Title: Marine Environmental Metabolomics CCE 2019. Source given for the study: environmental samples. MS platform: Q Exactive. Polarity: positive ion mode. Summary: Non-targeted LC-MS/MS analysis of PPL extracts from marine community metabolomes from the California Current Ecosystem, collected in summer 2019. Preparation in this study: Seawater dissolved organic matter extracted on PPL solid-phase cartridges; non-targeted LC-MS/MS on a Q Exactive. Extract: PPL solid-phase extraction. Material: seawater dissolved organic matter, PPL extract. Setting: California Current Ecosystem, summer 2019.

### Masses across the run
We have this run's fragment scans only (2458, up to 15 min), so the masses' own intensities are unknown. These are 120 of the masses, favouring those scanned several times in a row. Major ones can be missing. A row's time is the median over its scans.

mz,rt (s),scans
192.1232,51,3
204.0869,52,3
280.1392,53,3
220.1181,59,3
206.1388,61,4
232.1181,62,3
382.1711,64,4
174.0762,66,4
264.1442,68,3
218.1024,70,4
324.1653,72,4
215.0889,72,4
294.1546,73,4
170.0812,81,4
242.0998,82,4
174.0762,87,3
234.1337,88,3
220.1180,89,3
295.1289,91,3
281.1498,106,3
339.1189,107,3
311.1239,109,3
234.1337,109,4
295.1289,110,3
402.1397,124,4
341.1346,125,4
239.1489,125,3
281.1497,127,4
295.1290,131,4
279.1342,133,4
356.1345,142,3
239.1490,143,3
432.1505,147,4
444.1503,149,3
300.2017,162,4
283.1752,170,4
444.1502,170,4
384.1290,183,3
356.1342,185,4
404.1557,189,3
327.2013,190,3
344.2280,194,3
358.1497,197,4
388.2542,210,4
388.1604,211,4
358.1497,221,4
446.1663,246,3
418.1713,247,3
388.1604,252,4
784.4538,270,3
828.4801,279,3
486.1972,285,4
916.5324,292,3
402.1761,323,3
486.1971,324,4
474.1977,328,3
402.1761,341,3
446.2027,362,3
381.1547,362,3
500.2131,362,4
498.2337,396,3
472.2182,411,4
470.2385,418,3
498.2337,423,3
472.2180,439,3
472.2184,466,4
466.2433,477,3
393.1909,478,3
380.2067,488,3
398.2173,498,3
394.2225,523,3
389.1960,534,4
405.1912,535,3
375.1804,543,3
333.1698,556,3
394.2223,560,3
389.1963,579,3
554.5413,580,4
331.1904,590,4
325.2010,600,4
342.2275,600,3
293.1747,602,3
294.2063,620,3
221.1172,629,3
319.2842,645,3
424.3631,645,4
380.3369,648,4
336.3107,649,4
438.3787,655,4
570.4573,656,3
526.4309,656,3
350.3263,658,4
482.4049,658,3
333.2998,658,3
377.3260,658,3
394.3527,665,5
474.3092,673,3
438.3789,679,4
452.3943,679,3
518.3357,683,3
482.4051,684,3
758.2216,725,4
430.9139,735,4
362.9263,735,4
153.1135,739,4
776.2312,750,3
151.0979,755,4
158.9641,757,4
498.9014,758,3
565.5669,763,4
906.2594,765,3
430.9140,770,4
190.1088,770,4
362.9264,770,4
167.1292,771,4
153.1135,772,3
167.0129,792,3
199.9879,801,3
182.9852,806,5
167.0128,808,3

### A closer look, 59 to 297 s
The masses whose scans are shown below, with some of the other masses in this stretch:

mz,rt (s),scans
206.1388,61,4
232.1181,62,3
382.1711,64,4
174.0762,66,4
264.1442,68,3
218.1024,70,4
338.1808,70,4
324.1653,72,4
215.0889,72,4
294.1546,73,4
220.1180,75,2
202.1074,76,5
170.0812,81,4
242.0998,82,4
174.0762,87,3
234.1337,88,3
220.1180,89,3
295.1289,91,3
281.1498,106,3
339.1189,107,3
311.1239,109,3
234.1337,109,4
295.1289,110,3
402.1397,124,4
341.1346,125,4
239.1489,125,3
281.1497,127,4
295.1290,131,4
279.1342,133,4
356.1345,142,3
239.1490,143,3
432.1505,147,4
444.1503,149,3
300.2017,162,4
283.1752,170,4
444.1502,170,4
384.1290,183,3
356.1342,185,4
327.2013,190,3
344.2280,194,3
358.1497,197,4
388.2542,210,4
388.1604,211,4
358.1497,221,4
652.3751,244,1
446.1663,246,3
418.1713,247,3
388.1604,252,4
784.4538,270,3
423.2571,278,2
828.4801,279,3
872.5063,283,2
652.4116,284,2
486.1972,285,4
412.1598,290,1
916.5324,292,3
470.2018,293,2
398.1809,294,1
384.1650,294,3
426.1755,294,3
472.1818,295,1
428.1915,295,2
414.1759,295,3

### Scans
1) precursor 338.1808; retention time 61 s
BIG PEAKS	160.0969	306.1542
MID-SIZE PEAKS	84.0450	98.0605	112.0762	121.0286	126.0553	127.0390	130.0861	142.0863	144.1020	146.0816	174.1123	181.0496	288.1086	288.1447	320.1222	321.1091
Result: Likely formula C14H27NO8 ([M+H]+, ion C14H28NO8+). (p = 0.96). Likely class: Organooxygen compounds.
Peak formulas, by exact mass:
- m/z 288.1447 C13H22NO6+
- m/z 181.0496 C9H9O4+
- m/z 174.1123 C8H16NO3+
- m/z 160.0969 C7H14NO3+
- m/z 146.0816 C6H12NO3+
- m/z 144.1020 C7H14NO2+
- m/z 142.0863 C7H12NO2+
- m/z 130.0861 C6H12NO2+
- m/z 127.0390 C6H7O3+
- m/z 126.0553 C6H8NO2+
- m/z 121.0286 C7H5O2+
- m/z 112.0762 C6H10NO+
- m/z 98.0605 C5H8NO+
- m/z 84.0450 C4H6NO+

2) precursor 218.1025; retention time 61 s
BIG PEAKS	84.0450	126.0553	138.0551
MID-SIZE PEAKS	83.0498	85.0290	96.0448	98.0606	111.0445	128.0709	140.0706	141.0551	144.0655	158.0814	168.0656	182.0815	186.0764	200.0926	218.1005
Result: Ion formula C9H16NO5+; adduct and structure open. (p = 1.00).
Peak formulas, by exact mass:
- m/z 218.1005 C9H16NO5+ precursor
- m/z 200.0926 C9H14NO4+ (loss of H2O)
- m/z 186.0764 C8H12NO4+ (loss of CH4O)
- m/z 182.0815 C9H12NO3+ (loss of 2 H2O)
- m/z 168.0656 C8H10NO3+
- m/z 158.0814 C7H12NO3+ (loss of C2H4O2)
- m/z 144.0655 C6H10NO3+ (loss of C3H6O2)
- m/z 141.0551 C7H9O3+ (loss of C2H7NO2)
- m/z 140.0706 C7H10NO2+ (loss of C2H6O3)
- m/z 138.0551 C7H8NO2+
- m/z 128.0709 C6H10NO2+ (loss of C3H6O3)
- m/z 126.0553 C6H8NO2+ (loss of C3H8O3)
- m/z 111.0445 C6H7O2+
- m/z 98.0606 C5H8NO+
- m/z 96.0448 C5H6NO+
- m/z 85.0290 C4H5O2+
- m/z 84.0450 C4H6NO+
- m/z 83.0498 C5H7O+

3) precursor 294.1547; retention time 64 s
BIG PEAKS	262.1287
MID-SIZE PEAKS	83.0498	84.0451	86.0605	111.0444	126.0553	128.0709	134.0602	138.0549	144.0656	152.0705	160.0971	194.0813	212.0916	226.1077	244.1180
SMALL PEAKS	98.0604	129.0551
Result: Likely formula C12H23NO7 ([M+H]+, ion C12H24NO7+). (p = 0.98). Likely class: Organooxygen compounds.
Peak formulas, by exact mass:
- m/z 262.1287 C11H20NO6+ (loss of CH4O)
- m/z 244.1180 C11H18NO5+
- m/z 226.1077 C11H16NO4+
- m/z 212.0916 C10H14NO4+
- m/z 194.0813 C10H12NO3+
- m/z 160.0971 C7H14NO3+
- m/z 152.0705 C8H10NO2+
- m/z 144.0656 C6H10NO3+
- m/z 138.0549 C7H8NO2+
- m/z 134.0602 C8H8NO+
- m/z 129.0551 C6H9O3+
- m/z 128.0709 C6H10NO2+
- m/z 126.0553 C6H8NO2+
- m/z 111.0444 C6H7O2+
- m/z 98.0604 C5H8NO+
- m/z 86.0605 C4H8NO+
- m/z 84.0451 C4H6NO+
- m/z 83.0498 C5H7O+

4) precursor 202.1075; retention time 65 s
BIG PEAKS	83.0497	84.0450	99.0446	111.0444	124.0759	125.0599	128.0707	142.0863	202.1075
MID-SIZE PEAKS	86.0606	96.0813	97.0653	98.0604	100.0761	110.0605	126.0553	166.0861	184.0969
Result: Ion formula C9H16NO4+; adduct and structure open. May be an in-source fragment. (p = 1.00).
Peak formulas, by exact mass:
- m/z 202.1075 C9H16NO4+ precursor
- m/z 184.0969 C9H14NO3+ (loss of H2O)
- m/z 166.0861 C9H12NO2+ (loss of 2 H2O)
- m/z 142.0863 C7H12NO2+ (loss of C2H4O2)
- m/z 128.0707 C6H10NO2+ (loss of C3H6O2)
- m/z 126.0553 C6H8NO2+ (loss of C3H8O2)
- m/z 125.0599 C7H9O2+ (loss of C2H7NO2)
- m/z 124.0759 C7H10NO+ (loss of C2H6O3)
- m/z 111.0444 C6H7O2+ (loss of C3H9NO2)
- m/z 110.0605 C6H8NO+ (loss of C3H8O3)
- m/z 100.0761 C5H10NO+
- m/z 99.0446 C5H7O2+
- m/z 98.0604 C5H8NO+
- m/z 97.0653 C6H9O+
- m/z 96.0813 C6H10N+
- m/z 86.0606 C4H8NO+
- m/z 84.0450 C4H6NO+
- m/z 83.0497 C5H7O+

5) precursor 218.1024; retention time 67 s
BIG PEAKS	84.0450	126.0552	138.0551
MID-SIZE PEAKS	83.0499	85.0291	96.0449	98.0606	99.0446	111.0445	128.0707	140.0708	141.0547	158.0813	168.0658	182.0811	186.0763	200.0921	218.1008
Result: Ion formula C9H16NO5+; adduct and structure open. (p = 1.00).
Peak formulas, by exact mass:
- m/z 218.1008 C9H16NO5+ precursor
- m/z 200.0921 C9H14NO4+ (loss of H2O)
- m/z 186.0763 C8H12NO4+ (loss of CH4O)
- m/z 182.0811 C9H12NO3+ (loss of 2 H2O)
- m/z 168.0658 C8H10NO3+
- m/z 158.0813 C7H12NO3+ (loss of C2H4O2)
- m/z 141.0547 C7H9O3+ (loss of C2H7NO2)
- m/z 140.0708 C7H10NO2+ (loss of C2H6O3)
- m/z 138.0551 C7H8NO2+
- m/z 128.0707 C6H10NO2+ (loss of C3H6O3)
- m/z 126.0552 C6H8NO2+ (loss of C3H8O3)
- m/z 111.0445 C6H7O2+
- m/z 99.0446 C5H7O2+
- m/z 98.0606 C5H8NO+
- m/z 96.0449 C5H6NO+
- m/z 85.0291 C4H5O2+
- m/z 84.0450 C4H6NO+
- m/z 83.0499 C5H7O+

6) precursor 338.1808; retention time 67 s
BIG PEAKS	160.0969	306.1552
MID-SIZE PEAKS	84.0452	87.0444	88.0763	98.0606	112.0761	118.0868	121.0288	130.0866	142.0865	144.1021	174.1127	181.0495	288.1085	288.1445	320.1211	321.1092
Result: Ion formula C14H28NO8+; adduct and structure open. (p = 1.00).
Peak formulas, by exact mass:
- m/z 306.1552 C13H24NO7+ (loss of CH4O)
- m/z 288.1445 C13H22NO6+
- m/z 181.0495 C9H9O4+
- m/z 174.1127 C8H16NO3+
- m/z 160.0969 C7H14NO3+
- m/z 144.1021 C7H14NO2+
- m/z 142.0865 C7H12NO2+
- m/z 130.0866 C6H12NO2+
- m/z 121.0288 C7H5O2+
- m/z 118.0868 C5H12NO2+
- m/z 112.0761 C6H10NO+
- m/z 98.0606 C5H8NO+
- m/z 88.0763 C4H10NO+
- m/z 87.0444 C4H7O2+
- m/z 84.0452 C4H6NO+

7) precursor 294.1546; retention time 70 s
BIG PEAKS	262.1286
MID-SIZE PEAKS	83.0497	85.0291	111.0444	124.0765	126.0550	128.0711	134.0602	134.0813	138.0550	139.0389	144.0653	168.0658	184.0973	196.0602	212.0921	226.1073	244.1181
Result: Likely formula C12H23NO7 ([M+H]+, ion C12H24NO7+). (p = 0.98).
Peak formulas, by exact mass:
- m/z 262.1286 C11H20NO6+ (loss of CH4O)
- m/z 244.1181 C11H18NO5+
- m/z 226.1073 C11H16NO4+
- m/z 212.0921 C10H14NO4+
- m/z 196.0602 C9H10NO4+
- m/z 184.0973 C9H14NO3+
- m/z 144.0653 C6H10NO3+
- m/z 139.0389 C7H7O3+
- m/z 138.0550 C7H8NO2+
- m/z 134.0813 C5H12NO3+
- m/z 134.0602 C8H8NO+
- m/z 128.0711 C6H10NO2+
- m/z 126.0550 C6H8NO2+
- m/z 124.0765 C7H10NO+
- m/z 111.0444 C6H7O2+
- m/z 85.0291 C4H5O2+
- m/z 83.0497 C5H7O+

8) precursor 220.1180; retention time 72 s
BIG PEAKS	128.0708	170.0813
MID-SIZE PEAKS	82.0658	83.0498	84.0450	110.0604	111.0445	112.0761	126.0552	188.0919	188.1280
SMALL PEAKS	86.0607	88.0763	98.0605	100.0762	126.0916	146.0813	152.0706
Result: Ion formula C9H18NO5+; adduct and structure open. (p = 1.00).
Peak formulas, by exact mass:
- m/z 188.0919 C8H14NO4+ (loss of CH4O)
- m/z 170.0813 C8H12NO3+
- m/z 152.0706 C8H10NO2+
- m/z 146.0813 C6H12NO3+ (loss of C3H6O2)
- m/z 128.0708 C6H10NO2+ (loss of C3H8O3)
- m/z 126.0916 C7H12NO+ (loss of C2H6O4)
- m/z 126.0552 C6H8NO2+
- m/z 112.0761 C6H10NO+
- m/z 111.0445 C6H7O2+
- m/z 110.0604 C6H8NO+
- m/z 100.0762 C5H10NO+
- m/z 98.0605 C5H8NO+
- m/z 88.0763 C4H10NO+
- m/z 86.0607 C4H8NO+
- m/z 84.0450 C4H6NO+
- m/z 83.0498 C5H7O+
- m/z 82.0658 C5H8N+

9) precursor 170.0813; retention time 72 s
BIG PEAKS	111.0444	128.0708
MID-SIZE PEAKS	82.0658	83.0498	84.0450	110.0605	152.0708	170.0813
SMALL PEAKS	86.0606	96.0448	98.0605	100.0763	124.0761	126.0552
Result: Ion formula C8H12NO3+; adduct and structure open. May be an in-source fragment. (p = 1.00).
Peak formulas, by exact mass:
- m/z 170.0813 C8H12NO3+ precursor
- m/z 152.0708 C8H10NO2+ (loss of H2O)
- m/z 128.0708 C6H10NO2+ (loss of C2H2O)
- m/z 126.0552 C6H8NO2+ (loss of C2H4O)
- m/z 124.0761 C7H10NO+ (loss of CH2O2)
- m/z 111.0444 C6H7O2+ (loss of C2H5NO)
- m/z 110.0605 C6H8NO+ (loss of C2H4O2)
- m/z 100.0763 C5H10NO+ (loss of C3H2O2)
- m/z 98.0605 C5H8NO+ (loss of C3H4O2)
- m/z 96.0448 C5H6NO+ (loss of C3H6O2)
- m/z 86.0606 C4H8NO+ (loss of C4H4O2)
- m/z 84.0450 C4H6NO+ (loss of C4H6O2)
- m/z 83.0498 C5H7O+ (loss of C3H5NO2)
- m/z 82.0658 C5H8N+ (loss of C3H4O3)

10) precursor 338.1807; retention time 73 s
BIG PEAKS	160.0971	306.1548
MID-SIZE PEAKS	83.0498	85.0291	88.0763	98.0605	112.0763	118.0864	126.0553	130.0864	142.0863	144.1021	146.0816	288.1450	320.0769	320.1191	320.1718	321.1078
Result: Ion formula C14H28NO8+; adduct and structure open. (p = 1.00). Likely class: Organooxygen compounds.
Peak formulas, by exact mass:
- m/z 320.1718 C14H26NO7+ (loss of H2O)
- m/z 306.1548 C13H24NO7+ (loss of CH4O)
- m/z 288.1450 C13H22NO6+
- m/z 160.0971 C7H14NO3+
- m/z 146.0816 C6H12NO3+
- m/z 144.1021 C7H14NO2+
- m/z 142.0863 C7H12NO2+
- m/z 130.0864 C6H12NO2+
- m/z 126.0553 C6H8NO2+
- m/z 118.0864 C5H12NO2+
- m/z 112.0763 C6H10NO+
- m/z 98.0605 C5H8NO+
- m/z 88.0763 C4H10NO+
- m/z 85.0291 C4H5O2+
- m/z 83.0498 C5H7O+

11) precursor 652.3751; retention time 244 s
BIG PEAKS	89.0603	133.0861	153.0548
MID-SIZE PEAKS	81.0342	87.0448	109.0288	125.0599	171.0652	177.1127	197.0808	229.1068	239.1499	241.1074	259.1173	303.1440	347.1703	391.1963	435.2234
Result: Small ions: 153.0548 C8H9O3+, 133.0861 C6H13O3+, 125.0599 C7H9O2+, 109.0288 C6H5O2+, 89.0603 C4H9O2+, 87.0448 C4H7O2+, 81.0342 C5H5O+. Often a marker: 133.0861 (polyethylene glycol unit), 89.0603 (polyethylene glycol unit); isomers are possible. Formula: undetermined. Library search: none.

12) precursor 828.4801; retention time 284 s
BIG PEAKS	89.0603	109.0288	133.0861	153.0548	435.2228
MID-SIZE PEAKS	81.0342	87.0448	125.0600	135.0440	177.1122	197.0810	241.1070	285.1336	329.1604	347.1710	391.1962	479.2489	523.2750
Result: Small ions: 153.0548 C8H9O3+, 133.0861 C6H13O3+, 125.0600 C7H9O2+, 109.0288 C6H5O2+, 89.0603 C4H9O2+, 87.0448 C4H7O2+, 81.0342 C5H5O+. Often a marker: 133.0861 (polyethylene glycol unit), 89.0603 (polyethylene glycol unit); isomers are possible. Formula: undetermined. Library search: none.

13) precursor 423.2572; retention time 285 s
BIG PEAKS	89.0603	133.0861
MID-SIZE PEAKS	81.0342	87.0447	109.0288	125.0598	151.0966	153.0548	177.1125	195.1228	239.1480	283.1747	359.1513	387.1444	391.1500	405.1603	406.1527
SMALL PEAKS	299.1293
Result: Small ions: 153.0548 C8H9O3+, 133.0861 C6H13O3+, 125.0598 C7H9O2+, 109.0288 C6H5O2+, 89.0603 C4H9O2+, 87.0447 C4H7O2+, 81.0342 C5H5O+. Often a marker: 133.0861 (polyethylene glycol unit), 89.0603 (polyethylene glycol unit); isomers are possible. Formula: undetermined. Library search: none.

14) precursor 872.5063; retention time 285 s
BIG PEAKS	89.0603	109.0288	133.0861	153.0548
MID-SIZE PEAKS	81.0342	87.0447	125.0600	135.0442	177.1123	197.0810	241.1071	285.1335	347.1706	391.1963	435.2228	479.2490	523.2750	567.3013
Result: Small ions: 133.0861 C6H13O3+, 125.0600 C7H9O2+, 109.0288 C6H5O2+, 89.0603 C4H9O2+, 87.0447 C4H7O2+, 81.0342 C5H5O+. Often a marker: 133.0861 (polyethylene glycol unit), 89.0603 (polyethylene glycol unit); isomers are possible. Formula: undetermined. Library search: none.

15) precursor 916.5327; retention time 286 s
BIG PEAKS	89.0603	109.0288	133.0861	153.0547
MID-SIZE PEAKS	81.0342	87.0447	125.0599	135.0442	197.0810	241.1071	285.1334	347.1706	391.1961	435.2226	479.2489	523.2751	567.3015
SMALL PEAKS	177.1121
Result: Small ions: 133.0861 C6H13O3+, 125.0599 C7H9O2+, 109.0288 C6H5O2+, 89.0603 C4H9O2+, 87.0447 C4H7O2+, 81.0342 C5H5O+. Often a marker: 133.0861 (polyethylene glycol unit), 89.0603 (polyethylene glycol unit); isomers are possible. Formula: undetermined. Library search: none.

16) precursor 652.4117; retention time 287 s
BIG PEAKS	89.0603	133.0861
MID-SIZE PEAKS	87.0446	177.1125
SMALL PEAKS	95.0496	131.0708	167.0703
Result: [M+NH4]+ of C28H58O15, probably HO-PEG14-OH, OCCOCCOCCOCCOCCOCCOCCOCCOCCOCCOCCOCCOCCOCCO. (p = 0.84). Likely class: Organooxygen compounds.
Possible structures for C28H58O15 [M+NH4]+ (probability):
- HO-PEG14-OH, OCCOCCOCCOCCOCCOCCOCCOCCOCCOCCOCCOCCOCCOCCO (84%)
- other (16%)
Peak formulas, by exact mass:
- m/z 177.1125 C8H17O4+ (piece *CCOCCOCCOCCO)
- m/z 167.0703 C9H11O3+
- m/z 133.0861 C6H13O3+ (piece *CCOCCOCCO)
- m/z 131.0708 C6H11O3+
- m/z 95.0496 C6H7O+
- m/z 89.0603 C4H9O2+ (piece *CCOCCO)
- m/z 87.0446 C4H7O2+

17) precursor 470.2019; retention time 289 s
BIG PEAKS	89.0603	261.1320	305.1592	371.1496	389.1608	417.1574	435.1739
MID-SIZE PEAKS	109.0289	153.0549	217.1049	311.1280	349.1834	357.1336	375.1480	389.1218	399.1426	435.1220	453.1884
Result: Likely formula C22H28O10 ([M+NH4]+, ion C22H32NO10+).

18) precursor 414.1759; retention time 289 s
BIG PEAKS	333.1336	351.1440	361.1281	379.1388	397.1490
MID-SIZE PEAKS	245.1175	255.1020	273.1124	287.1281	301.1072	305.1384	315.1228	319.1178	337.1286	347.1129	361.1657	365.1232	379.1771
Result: Likely formula C19H24O9 ([M+NH4]+, ion C19H28NO9+). (p = 0.98).
Peak formulas, by exact mass:
- m/z 397.1490 C19H25O9+ (loss of NH3)
- m/z 379.1388 C19H23O8+ (loss of H2O + NH3)
- m/z 365.1232 C18H21O8+
- m/z 361.1281 C19H21O7+ (loss of 2 H2O + NH3)
- m/z 351.1440 C18H23O7+ (loss of CH5NO2)
- m/z 347.1129 C18H19O7+
- m/z 337.1286 C17H21O7+ (loss of C2H7NO2)
- m/z 333.1336 C18H21O6+
- m/z 319.1178 C17H19O6+
- m/z 315.1228 C18H19O5+
- m/z 305.1384 C17H21O5+
- m/z 301.1072 C17H17O5+
- m/z 287.1281 C17H19O4+
- m/z 273.1124 C16H17O4+
- m/z 255.1020 C16H15O3+
- m/z 245.1175 C15H17O3+

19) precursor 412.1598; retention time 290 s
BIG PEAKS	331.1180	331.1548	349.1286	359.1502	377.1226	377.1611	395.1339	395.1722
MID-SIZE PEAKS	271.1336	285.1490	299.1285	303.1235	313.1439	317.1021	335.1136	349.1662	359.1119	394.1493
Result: Ion formula C19H26NO9+; adduct and structure open. (p = 0.94).
Peak formulas, by exact mass:
- m/z 395.1339 C19H23O9+ (loss of NH3)
- m/z 349.1286 C18H21O7+ (loss of CH5NO2)
- m/z 335.1136 C17H19O7+ (loss of C2H7NO2)
- m/z 331.1180 C18H19O6+
- m/z 317.1021 C17H17O6+
- m/z 303.1235 C17H19O5+
- m/z 299.1285 C18H19O4+
- m/z 285.1490 C18H21O3+
- m/z 271.1336 C17H19O3+

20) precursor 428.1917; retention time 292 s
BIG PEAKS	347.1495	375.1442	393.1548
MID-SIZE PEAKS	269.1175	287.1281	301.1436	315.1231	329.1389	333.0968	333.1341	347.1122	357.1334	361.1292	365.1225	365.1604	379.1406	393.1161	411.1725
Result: Likely formula C20H26O9 ([M+NH4]+, ion C20H30NO9+). (p = 0.99).
Peak formulas, by exact mass:
- m/z 393.1548 C20H25O8+ (loss of H2O + NH3)
- m/z 379.1406 C19H23O8+
- m/z 375.1442 C20H23O7+ (loss of 2 H2O + NH3)
- m/z 365.1604 C19H25O7+ (loss of CH5NO2)
- m/z 361.1292 C19H21O7+
- m/z 357.1334 C20H21O6+
- m/z 347.1495 C19H23O6+
- m/z 333.1341 C18H21O6+
- m/z 333.0968 C17H17O7+
- m/z 329.1389 C19H21O5+
- m/z 315.1231 C18H19O5+
- m/z 301.1436 C18H21O4+
- m/z 287.1281 C17H19O4+
- m/z 269.1175 C17H17O3+

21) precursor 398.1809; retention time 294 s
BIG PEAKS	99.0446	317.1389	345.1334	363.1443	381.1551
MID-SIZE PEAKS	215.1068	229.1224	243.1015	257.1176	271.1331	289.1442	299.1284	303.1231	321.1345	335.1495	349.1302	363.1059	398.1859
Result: Likely formula C19H24O8 ([M+NH4]+, ion C19H28NO8+). (p = 0.96).
Peak formulas, by exact mass:
- m/z 398.1859 C19H28NO8+ precursor
- m/z 381.1551 C19H25O8+ (loss of NH3)
- m/z 363.1443 C19H23O7+ (loss of H2O + NH3)
- m/z 349.1302 C18H21O7+
- m/z 345.1334 C19H21O6+ (loss of 2 H2O + NH3)
- m/z 335.1495 C18H23O6+ (loss of CH5NO2)
- m/z 321.1345 C17H21O6+ (loss of C2H7NO2)
- m/z 317.1389 C18H21O5+
- m/z 303.1231 C17H19O5+
- m/z 299.1284 C18H19O4+
- m/z 289.1442 C17H21O4+
- m/z 271.1331 C17H19O3+
- m/z 257.1176 C16H17O3+
- m/z 229.1224 C15H17O2+
- m/z 215.1068 C14H15O2+
- m/z 99.0446 C5H7O2+

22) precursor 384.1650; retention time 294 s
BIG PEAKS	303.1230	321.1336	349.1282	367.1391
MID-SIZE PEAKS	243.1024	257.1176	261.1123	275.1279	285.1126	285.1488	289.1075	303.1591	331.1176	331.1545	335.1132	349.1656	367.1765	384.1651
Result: Likely formula C18H22O8 ([M+NH4]+, ion C18H26NO8+). (p = 0.98).
Peak formulas, by exact mass:
- m/z 384.1651 C18H26NO8+ precursor
- m/z 367.1391 C18H23O8+ (loss of NH3)
- m/z 349.1282 C18H21O7+ (loss of H2O + NH3)
- m/z 335.1132 C17H19O7+
- m/z 331.1176 C18H19O6+ (loss of 2 H2O + NH3)
- m/z 321.1336 C17H21O6+ (loss of CH5NO2)
- m/z 303.1230 C17H19O5+
- m/z 289.1075 C16H17O5+
- m/z 285.1126 C17H17O4+
- m/z 275.1279 C16H19O4+
- m/z 261.1123 C15H17O4+
- m/z 257.1176 C16H17O3+
- m/z 243.1024 C15H15O3+

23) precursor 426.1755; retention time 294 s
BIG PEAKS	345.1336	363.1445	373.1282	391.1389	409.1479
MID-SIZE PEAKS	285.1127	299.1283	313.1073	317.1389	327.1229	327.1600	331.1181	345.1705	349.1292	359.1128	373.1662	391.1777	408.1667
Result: Ion formula C20H28NO9+; adduct and structure open. (p = 1.00).
Peak formulas, by exact mass:
- m/z 408.1667 C20H26NO8+ (loss of H2O)
- m/z 391.1389 C20H23O8+ (loss of H2O + NH3)
- m/z 373.1282 C20H21O7+ (loss of 2 H2O + NH3)
- m/z 363.1445 C19H23O7+ (loss of CH5NO2)
- m/z 359.1128 C19H19O7+
- m/z 349.1292 C18H21O7+ (loss of C2H7NO2)
- m/z 345.1336 C19H21O6+
- m/z 331.1181 C18H19O6+
- m/z 327.1229 C19H19O5+
- m/z 317.1389 C18H21O5+
- m/z 313.1073 C18H17O5+
- m/z 299.1283 C18H19O4+
- m/z 285.1127 C17H17O4+

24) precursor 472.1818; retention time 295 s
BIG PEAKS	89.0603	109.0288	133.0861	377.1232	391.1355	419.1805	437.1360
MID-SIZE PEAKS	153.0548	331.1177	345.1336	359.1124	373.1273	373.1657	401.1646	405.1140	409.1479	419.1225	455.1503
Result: Ion formula C21H30NO11+; adduct and structure open. (p = 0.97).
Peak formulas, by exact mass:
- m/z 419.1805 C18H29NO10+•
- m/z 377.1232 C19H21O8+
- m/z 359.1124 C19H19O7+
- m/z 345.1336 C19H21O6+
- m/z 331.1177 C18H19O6+
- m/z 153.0548 C8H9O3+
- m/z 133.0861 C6H13O3+
- m/z 109.0288 C6H5O2+
- m/z 89.0603 C4H9O2+

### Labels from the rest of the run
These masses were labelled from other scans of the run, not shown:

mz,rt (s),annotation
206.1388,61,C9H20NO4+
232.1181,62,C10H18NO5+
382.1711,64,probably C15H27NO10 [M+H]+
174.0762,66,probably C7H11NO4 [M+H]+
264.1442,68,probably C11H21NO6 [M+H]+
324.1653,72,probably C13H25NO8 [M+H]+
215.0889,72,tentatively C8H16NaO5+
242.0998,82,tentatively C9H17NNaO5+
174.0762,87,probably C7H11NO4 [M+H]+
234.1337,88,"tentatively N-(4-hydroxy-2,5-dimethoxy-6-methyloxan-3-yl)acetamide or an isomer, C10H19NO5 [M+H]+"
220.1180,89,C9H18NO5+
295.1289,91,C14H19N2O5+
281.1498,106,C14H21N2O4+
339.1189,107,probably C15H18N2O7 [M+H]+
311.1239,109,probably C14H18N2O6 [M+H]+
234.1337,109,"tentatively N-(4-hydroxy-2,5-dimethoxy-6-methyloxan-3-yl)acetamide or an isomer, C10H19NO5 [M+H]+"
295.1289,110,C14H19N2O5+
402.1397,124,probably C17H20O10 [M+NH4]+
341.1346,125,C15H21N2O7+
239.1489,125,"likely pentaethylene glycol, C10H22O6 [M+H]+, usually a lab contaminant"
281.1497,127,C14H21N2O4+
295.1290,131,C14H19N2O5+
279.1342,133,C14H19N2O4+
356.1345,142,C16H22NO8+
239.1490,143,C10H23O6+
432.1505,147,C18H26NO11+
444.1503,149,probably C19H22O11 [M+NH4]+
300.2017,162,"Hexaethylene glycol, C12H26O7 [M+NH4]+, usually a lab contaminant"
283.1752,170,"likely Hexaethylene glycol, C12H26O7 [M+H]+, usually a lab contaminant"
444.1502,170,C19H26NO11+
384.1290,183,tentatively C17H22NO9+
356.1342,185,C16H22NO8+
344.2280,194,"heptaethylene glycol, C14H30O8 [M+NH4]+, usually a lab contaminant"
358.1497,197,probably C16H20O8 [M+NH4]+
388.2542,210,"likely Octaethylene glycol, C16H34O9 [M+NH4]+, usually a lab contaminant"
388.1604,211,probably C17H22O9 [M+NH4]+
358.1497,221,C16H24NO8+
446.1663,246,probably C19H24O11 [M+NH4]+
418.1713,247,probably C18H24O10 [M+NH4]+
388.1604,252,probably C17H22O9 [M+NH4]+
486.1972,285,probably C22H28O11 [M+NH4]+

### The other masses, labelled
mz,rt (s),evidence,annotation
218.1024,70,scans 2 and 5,C9H16NO5+
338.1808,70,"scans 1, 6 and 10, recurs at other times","probably C14H27NO8 [M+H]+ (perhaps background, or a peak's tail)"
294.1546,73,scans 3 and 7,probably C12H23NO7 [M+H]+
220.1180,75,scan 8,C9H18NO5+
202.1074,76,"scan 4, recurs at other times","C9H16NO4+ (perhaps background, or a peak's tail)"
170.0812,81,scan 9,C8H12NO3+
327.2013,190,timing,"probably [M+H]+ of the molecule that gives 344.2280 (heptaethylene glycol), usually a lab contaminant"
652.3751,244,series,"probably an ethoxylated polymer, one of a series 44.026 Da apart in neutral mass"
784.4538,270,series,"probably an ethoxylated polymer, one of a series 44.026 Da apart in neutral mass"
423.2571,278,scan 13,no label
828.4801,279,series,"probably an ethoxylated polymer, one of a series 44.026 Da apart in neutral mass"
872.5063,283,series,"probably an ethoxylated polymer, one of a series 44.026 Da apart in neutral mass"
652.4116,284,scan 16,"likely HO-PEG14-OH, C28H58O15 [M+NH4]+, usually a lab contaminant"
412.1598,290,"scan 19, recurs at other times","C19H26NO9+ (perhaps background, or a peak's tail)"
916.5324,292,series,"probably an ethoxylated polymer, one of a series 44.026 Da apart in neutral mass"
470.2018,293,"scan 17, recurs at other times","probably C22H28O10 [M+NH4]+ (perhaps background, or a peak's tail)"
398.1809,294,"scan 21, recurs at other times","probably C19H24O8 [M+NH4]+ (perhaps background, or a peak's tail)"
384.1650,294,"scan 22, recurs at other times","probably C18H22O8 [M+NH4]+ (perhaps background, or a peak's tail)"
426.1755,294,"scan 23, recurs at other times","C20H28NO9+ (perhaps background, or a peak's tail)"
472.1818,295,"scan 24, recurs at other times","C21H30NO11+ (perhaps background, or a peak's tail)"
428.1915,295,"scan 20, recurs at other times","probably C20H26O9 [M+NH4]+ (perhaps background, or a peak's tail)"
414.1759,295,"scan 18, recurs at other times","probably C19H24O9 [M+NH4]+ (perhaps background, or a peak's tail)"

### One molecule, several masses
- At 194 s, 2 masses probably come from one molecule, heptaethylene glycol (C14H30O8), usually a lab contaminant: 344.2280 [M+NH4]+ and 327.2013 [M+H]+.